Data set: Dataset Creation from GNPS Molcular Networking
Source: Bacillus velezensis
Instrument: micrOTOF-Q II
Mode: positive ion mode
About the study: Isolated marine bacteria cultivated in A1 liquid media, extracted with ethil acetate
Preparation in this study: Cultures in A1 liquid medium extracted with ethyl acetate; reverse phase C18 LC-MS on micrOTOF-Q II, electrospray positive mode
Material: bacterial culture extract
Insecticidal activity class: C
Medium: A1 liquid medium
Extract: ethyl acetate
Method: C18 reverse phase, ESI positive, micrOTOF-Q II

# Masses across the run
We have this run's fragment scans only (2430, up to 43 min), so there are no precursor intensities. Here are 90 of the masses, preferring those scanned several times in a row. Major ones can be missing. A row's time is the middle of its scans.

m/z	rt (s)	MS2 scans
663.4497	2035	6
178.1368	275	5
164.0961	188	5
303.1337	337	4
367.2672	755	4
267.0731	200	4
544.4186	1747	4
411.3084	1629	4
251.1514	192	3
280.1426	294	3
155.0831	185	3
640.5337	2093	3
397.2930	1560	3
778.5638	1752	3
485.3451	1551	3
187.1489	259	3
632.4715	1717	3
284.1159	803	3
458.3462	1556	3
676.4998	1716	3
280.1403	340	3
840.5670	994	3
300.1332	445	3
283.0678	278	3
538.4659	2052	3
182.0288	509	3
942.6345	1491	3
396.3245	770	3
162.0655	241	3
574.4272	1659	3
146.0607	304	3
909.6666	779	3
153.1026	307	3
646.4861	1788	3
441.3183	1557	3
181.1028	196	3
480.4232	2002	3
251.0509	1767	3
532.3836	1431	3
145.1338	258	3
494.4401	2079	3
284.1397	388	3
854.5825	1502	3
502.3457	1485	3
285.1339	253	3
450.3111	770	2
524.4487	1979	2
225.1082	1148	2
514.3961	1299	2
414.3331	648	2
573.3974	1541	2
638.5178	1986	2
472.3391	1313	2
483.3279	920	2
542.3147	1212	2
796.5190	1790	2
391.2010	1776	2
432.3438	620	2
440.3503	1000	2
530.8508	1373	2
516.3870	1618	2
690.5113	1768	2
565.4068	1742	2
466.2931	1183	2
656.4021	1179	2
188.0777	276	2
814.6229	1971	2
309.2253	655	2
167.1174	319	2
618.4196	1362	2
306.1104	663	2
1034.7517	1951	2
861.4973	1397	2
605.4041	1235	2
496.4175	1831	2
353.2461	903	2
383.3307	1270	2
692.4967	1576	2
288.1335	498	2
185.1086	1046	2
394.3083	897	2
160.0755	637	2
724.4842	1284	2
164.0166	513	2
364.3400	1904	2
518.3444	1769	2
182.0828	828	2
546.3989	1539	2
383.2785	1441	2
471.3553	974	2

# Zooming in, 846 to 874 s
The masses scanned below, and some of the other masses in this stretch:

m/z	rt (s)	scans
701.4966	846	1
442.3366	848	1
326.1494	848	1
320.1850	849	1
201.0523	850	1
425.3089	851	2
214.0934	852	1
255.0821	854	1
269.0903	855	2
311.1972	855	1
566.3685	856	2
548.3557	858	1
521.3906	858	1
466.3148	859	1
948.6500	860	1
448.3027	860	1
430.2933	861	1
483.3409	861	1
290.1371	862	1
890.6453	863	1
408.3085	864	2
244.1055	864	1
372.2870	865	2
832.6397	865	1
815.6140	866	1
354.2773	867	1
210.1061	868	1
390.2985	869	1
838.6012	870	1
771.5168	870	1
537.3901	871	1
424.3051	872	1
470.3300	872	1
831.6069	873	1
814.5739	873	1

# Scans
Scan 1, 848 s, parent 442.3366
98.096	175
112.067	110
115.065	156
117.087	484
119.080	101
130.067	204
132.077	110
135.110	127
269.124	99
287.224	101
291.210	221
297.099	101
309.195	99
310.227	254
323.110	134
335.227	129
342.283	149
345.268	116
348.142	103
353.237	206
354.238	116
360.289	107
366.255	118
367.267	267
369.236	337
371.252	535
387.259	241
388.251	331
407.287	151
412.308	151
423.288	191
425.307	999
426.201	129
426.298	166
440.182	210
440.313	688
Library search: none. No confident formula. Mass differences fit NH3 to 425.307. By mass alone: 98.096 C6H12N+.

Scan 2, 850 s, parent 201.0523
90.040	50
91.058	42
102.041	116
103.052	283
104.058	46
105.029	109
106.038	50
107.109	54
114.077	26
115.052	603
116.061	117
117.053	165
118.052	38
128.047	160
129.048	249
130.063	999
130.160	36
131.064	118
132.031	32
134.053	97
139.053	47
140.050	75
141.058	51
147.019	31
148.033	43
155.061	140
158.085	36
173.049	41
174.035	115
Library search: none. No confident formula. Mass differences fit C3H2O3 to 115.052.

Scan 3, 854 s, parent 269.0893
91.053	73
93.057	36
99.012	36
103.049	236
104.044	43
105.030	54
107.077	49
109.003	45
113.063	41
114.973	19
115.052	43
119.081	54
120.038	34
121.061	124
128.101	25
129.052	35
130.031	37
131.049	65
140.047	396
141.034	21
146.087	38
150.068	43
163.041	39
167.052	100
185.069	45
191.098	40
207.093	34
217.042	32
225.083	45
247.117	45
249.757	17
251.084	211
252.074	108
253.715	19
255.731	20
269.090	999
Ion C15H13N2O3+, likely [M+H]+ of C15H12N2O3; structure open. This scan alone may not settle the call. Estimated probability 0.74.
Fragment ions: 91.053 C7H7+; 103.049 C3H7N2O2+; 105.030 C2H5N2O3+; 109.003 C4HN2O2+; 115.052 C4H7N2O2+; 131.049 C9H7O+; 140.047 C10H6N+; 185.069 C11H9N2O+; 207.093 C14H11N2+; 269.090 C15H13N2O3+ (precursor)

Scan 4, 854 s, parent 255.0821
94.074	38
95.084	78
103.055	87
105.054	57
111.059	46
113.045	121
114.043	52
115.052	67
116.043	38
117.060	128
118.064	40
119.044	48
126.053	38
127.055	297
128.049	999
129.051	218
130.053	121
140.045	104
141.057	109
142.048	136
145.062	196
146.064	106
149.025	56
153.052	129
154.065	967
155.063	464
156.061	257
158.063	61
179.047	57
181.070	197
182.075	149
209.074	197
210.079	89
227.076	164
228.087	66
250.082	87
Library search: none. Candidate ion formulas, none certain: C11H15N2O3S+ 0.20. Mass differences fit CH2O2 to 209.074.

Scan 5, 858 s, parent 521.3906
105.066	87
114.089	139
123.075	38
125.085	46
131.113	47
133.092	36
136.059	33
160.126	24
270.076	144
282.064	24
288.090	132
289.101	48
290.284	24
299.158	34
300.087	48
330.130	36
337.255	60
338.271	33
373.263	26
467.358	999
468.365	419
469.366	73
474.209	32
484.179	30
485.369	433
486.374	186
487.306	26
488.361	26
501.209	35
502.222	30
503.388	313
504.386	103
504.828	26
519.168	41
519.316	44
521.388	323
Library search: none. No confident formula. Mass differences fit 2 H2O to 485.369, 3 H2O to 467.358.

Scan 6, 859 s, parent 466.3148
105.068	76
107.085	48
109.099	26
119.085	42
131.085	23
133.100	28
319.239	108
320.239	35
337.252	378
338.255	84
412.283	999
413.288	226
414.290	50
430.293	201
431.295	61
The ion is C26H44NO6+. Estimated probability 1.00.
Fragment ions: 105.068 C8H9+; 107.085 C8H11+; 119.085 C9H11+; 319.239 C24H31+; 337.252 C24H33O+; 412.283 C26H38NO3+; 430.293 C26H40NO4+

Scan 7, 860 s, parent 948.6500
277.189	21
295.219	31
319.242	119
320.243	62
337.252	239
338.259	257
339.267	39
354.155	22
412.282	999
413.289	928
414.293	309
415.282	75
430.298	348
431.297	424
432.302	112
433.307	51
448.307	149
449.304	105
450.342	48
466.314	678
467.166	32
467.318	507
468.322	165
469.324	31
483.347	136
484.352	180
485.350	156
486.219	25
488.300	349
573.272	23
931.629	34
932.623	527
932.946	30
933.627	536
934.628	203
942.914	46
[2M+NH4]+ of C26H43NO6; best candidate, uncertain: glycocholic acid, CC(CCC(=O)NCC(=O)O)C1CCC2C3C(O)CC4CC(O)CCC4(C)C3CC(O)C12C. Another ion of the same compound would help confirm this. Estimated probability 0.53.
Fragment ions: 319.242 C24H31+; 320.243 C16H34NO5+; 337.252 C24H33O+; 338.259 C22H32N3+; 448.307 C26H42NO5+; 932.623 C51H86N3O12+

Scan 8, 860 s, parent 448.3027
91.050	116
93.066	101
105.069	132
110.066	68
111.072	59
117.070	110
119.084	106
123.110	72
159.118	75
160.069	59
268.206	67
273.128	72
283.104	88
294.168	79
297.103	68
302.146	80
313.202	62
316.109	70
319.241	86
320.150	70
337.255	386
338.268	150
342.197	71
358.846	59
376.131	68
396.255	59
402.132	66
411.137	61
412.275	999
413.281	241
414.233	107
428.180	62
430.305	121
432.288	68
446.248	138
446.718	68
Elutes with scan 7, and together they fit one molecule, C26H43NO6, as [2M+NH4]+ there and [M+H-H2O]+ here. The ion is then C26H42NO5+.

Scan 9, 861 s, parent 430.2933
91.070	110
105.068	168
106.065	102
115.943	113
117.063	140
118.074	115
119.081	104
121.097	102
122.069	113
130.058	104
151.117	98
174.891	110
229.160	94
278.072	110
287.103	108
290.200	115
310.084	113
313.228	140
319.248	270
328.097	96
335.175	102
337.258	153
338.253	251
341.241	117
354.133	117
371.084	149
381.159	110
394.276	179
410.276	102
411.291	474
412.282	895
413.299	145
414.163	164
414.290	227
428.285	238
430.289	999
Elutes with scan 7, and the two masses fit one molecule, C26H43NO6, as [2M+NH4]+ there and [M+H-2H2O]+ here. Without that clue: The ion is C24H41NNaO4+. Another ion of the same compound would help confirm this.

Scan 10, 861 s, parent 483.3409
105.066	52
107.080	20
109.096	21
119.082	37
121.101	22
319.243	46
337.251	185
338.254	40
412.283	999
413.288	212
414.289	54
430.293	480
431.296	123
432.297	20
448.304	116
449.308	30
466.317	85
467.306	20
Elutes with scan 7, and together they fit one molecule, C26H43NO6, as [2M+NH4]+ there and [M+NH4]+ here. [M+NH4]+ of C26H43NO6: glycocholic acid, CC(CCC(=O)NCC(=O)O)C1CCC2C3C(O)CC4CC(O)CCC4(C)C3CC(O)C12C, or an isomer much like it. Estimated probability 1.00.
Fragment ions: 105.066 C3H9N2O2+; 412.283 C26H38NO3+; 430.293 C26H40NO4+; 448.304 C26H42NO5+; 466.317 C26H44NO6+
Structure candidates for C26H43NO6 [M+NH4]+, most likely first: 36% glycocholic acid, CC(CCC(=O)NCC(=O)O)C1CCC2C3C(O)CC4CC(O)CCC4(C)C3CC(O)C12C; 15% CC(CCC(=O)NCC(=O)O)C1CCC2C3(O)CCC4CC(O)CCC4(C)C3CC(O)C12C; 13% glycohyocholic acid, CC(CCC(=O)NCC(=O)O)C1CCC2C3C(O)C(O)C4CC(O)CCC4(C)C3CCC12C; 12% CC(CCC(=O)NCC(=O)O)C1CCC2C3CC(O)C4CC(O)CCC4(C)C3CC(O)C12C; 24% not listed

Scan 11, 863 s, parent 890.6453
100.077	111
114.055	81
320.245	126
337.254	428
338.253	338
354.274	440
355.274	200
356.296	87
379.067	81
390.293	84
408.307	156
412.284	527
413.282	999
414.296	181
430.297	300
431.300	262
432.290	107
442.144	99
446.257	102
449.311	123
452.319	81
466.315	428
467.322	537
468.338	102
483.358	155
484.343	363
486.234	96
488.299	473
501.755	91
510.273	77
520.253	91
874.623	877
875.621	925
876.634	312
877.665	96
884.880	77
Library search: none. No confident formula. By mass alone: 114.055 C5H8NO2+, 100.077 C5H10NO+.

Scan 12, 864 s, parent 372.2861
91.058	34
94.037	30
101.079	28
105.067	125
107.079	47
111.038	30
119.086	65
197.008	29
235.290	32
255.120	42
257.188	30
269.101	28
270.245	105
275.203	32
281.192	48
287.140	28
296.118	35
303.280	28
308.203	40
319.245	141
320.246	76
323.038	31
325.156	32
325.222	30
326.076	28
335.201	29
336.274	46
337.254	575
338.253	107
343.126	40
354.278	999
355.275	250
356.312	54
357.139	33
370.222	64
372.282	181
Tentative composition C24H38NO2+. This scan alone may not settle the call. Estimated probability 0.89.
Fragment ions: 119.086 C9H11+; 270.245 C16H32NO2+; 337.254 C24H33O+; 354.278 C24H36NO+
Structure candidates, most likely first: 19% CC(CCC(N)=O)C1CCC2C3C(O)CC4CC(O)CCC4(C)C3CC(O)C12C as [M+H-2H2O]+; 16% CC(CCC(N)=O)C1CCC2=C3CCC4CC(O)CCC4(C)C3CC(O)C21C as [M+H-H2O]+; 5% CC(CCC(N)=O)C1CCC2C3C(=O)CC4CC(O)CCC4(C)C3CCC12C as [M+H-H2O]+; 60% not listed

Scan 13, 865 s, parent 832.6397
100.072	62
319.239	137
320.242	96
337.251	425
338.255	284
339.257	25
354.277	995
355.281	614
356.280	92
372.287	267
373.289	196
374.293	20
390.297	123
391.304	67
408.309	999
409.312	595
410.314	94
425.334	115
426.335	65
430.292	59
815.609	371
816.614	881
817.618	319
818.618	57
Tentative composition C48H86N3O8+. Another ion of the same compound would help confirm this. Estimated probability 0.87.
Fragment ions: 320.242 C16H34NO5+; 337.251 C24H33O+; 355.281 C21H39O4+; 391.304 C21H43O6+; 425.334 C24H45N2O4+; 815.609 C48H83N2O8+; 816.614 C47H82N3O8+

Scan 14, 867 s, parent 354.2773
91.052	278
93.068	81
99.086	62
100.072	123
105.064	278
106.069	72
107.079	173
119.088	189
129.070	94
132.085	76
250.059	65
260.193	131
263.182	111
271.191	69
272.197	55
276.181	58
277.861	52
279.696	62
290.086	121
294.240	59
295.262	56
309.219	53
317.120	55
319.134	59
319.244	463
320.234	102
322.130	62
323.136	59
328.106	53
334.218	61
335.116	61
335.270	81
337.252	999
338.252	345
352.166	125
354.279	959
Tentative composition C24H36NO+. Another ion of the same compound would help confirm this. Estimated probability 0.84.
Fragment ions: 91.052 C7H7+; 93.068 C7H9+; 129.070 C10H9+; 272.197 C18H26NO+; 309.219 C22H29O+; 319.244 C24H31+; 320.234 C23H30N+; 337.252 C24H33O+; 354.279 C24H36NO+ (precursor)

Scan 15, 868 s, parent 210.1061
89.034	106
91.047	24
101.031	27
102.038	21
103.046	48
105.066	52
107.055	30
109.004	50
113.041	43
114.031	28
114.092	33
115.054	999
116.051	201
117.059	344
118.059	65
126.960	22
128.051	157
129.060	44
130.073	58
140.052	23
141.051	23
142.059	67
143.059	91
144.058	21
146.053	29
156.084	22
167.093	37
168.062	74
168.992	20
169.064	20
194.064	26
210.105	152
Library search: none. Candidate ion formulas, none certain: C10H16N3S+ 0.11.

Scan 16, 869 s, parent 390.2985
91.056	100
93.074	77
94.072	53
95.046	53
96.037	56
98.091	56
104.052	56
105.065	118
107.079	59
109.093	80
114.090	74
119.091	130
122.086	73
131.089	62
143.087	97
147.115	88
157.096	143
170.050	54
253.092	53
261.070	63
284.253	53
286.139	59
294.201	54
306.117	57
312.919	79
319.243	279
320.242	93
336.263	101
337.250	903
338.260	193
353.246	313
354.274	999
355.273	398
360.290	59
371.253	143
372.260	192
Tentative composition C24H40NO3+. Estimated probability 0.81.
Fragment ions: 114.090 C6H12NO+; 147.115 C11H15+; 319.243 C24H31+; 337.250 C24H33O+; 354.274 C24H36NO+; 360.290 C23H38NO2+
Structure candidates, most likely first: 19% CC(CCC(N)=O)C1CCC2C3C(=O)CC4CC(O)CCC4(C)C3CCC12C as [M+H]+; 18% CC(CCC(N)=O)C1CCC2C3C(O)CC4CC(O)CCC4(C)C3CC(O)C12C as [M+H-H2O]+; 63% not listed

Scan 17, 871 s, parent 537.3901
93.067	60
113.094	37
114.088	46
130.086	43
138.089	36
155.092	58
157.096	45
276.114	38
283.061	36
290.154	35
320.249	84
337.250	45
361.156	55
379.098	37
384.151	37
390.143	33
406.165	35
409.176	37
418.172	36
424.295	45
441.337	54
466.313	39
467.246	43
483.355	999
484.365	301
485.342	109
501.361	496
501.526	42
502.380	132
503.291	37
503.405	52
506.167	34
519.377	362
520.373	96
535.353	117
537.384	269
Ion C30H53N2O6+, likely [M+H]+ of C30H52N2O6; structure open. Estimated probability 0.75.
Fragment ions: 93.067 C2H9N2O2+; 130.086 C6H12NO2+; 157.096 C7H13N2O2+; 337.250 C19H33N2O3+; 441.337 C29H45O3+; 483.355 C30H47N2O3+; 484.365 C27H50NO6+; 501.361 C30H49N2O4+; 519.377 C30H51N2O5+; 537.384 C30H53N2O6+ (precursor)
Structure candidates for C30H52N2O6 [M+H]+, most likely first: 10% Lys-CA, CC(CCC(=O)NC(CCCCN)C(=O)O)C1CCC2C3C(O)CC4CC(O)CCC4(C)C3CC(O)C12C; 5% CC(CCC(=O)C(N)(CCCCN)C(=O)O)C1CCC2C3C(O)CC4CC(O)CCC4(C)C3CC(O)C12C; 85% not listed

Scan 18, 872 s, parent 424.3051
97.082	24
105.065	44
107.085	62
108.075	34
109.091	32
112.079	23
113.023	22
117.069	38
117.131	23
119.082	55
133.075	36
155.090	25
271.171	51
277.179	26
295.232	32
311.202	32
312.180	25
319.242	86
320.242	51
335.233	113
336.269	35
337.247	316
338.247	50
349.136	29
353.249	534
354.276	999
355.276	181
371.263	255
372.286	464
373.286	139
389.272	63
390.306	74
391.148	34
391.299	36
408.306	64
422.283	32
Tentative composition C24H42NO5+.

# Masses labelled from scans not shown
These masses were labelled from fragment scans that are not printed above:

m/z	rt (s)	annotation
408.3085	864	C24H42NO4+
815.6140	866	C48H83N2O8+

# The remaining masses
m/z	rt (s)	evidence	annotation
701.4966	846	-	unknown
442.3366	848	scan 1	unknown
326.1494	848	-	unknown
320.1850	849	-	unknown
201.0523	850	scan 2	unknown
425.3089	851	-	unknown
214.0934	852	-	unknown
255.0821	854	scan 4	unknown
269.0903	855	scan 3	probably C15H12N2O3 [M+H]+
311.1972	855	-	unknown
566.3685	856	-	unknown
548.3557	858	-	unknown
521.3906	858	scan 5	unknown
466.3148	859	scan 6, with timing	probably [M+H]+ of the molecule that gives 483.3409 (glycocholic acid or an isomer)
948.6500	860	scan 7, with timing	probably [2M+NH4]+ of the molecule that gives 483.3409 (glycocholic acid or an isomer)
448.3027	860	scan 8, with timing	probably [M+H-H2O]+ of the molecule that gives 483.3409 (glycocholic acid or an isomer)
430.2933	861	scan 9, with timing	probably C24H41NNaO4+, though it may just be [M+H-2H2O]+ of the molecule that gives 483.3409 (glycocholic acid or an isomer)
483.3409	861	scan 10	glycocholic acid or an isomer, C26H43NO6 [M+NH4]+
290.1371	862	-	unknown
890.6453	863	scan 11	unknown
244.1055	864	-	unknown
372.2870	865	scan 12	tentatively C24H38NO2+
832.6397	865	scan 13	tentatively C48H86N3O8+
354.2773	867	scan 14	tentatively C24H36NO+
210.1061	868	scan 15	unknown
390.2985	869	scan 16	tentatively C24H40NO3+
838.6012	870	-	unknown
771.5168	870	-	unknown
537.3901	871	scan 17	probably C30H52N2O6 [M+H]+
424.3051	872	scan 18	tentatively C24H42NO5+
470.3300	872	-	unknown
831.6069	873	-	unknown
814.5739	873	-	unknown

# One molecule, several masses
- At 861 s, 4 masses probably come from one molecule, glycocholic acid or an isomer (C26H43NO6): 483.3409 [M+NH4]+, 466.3148 [M+H]+, 448.3027 [M+H-H2O]+ and 948.6500 [2M+NH4]+.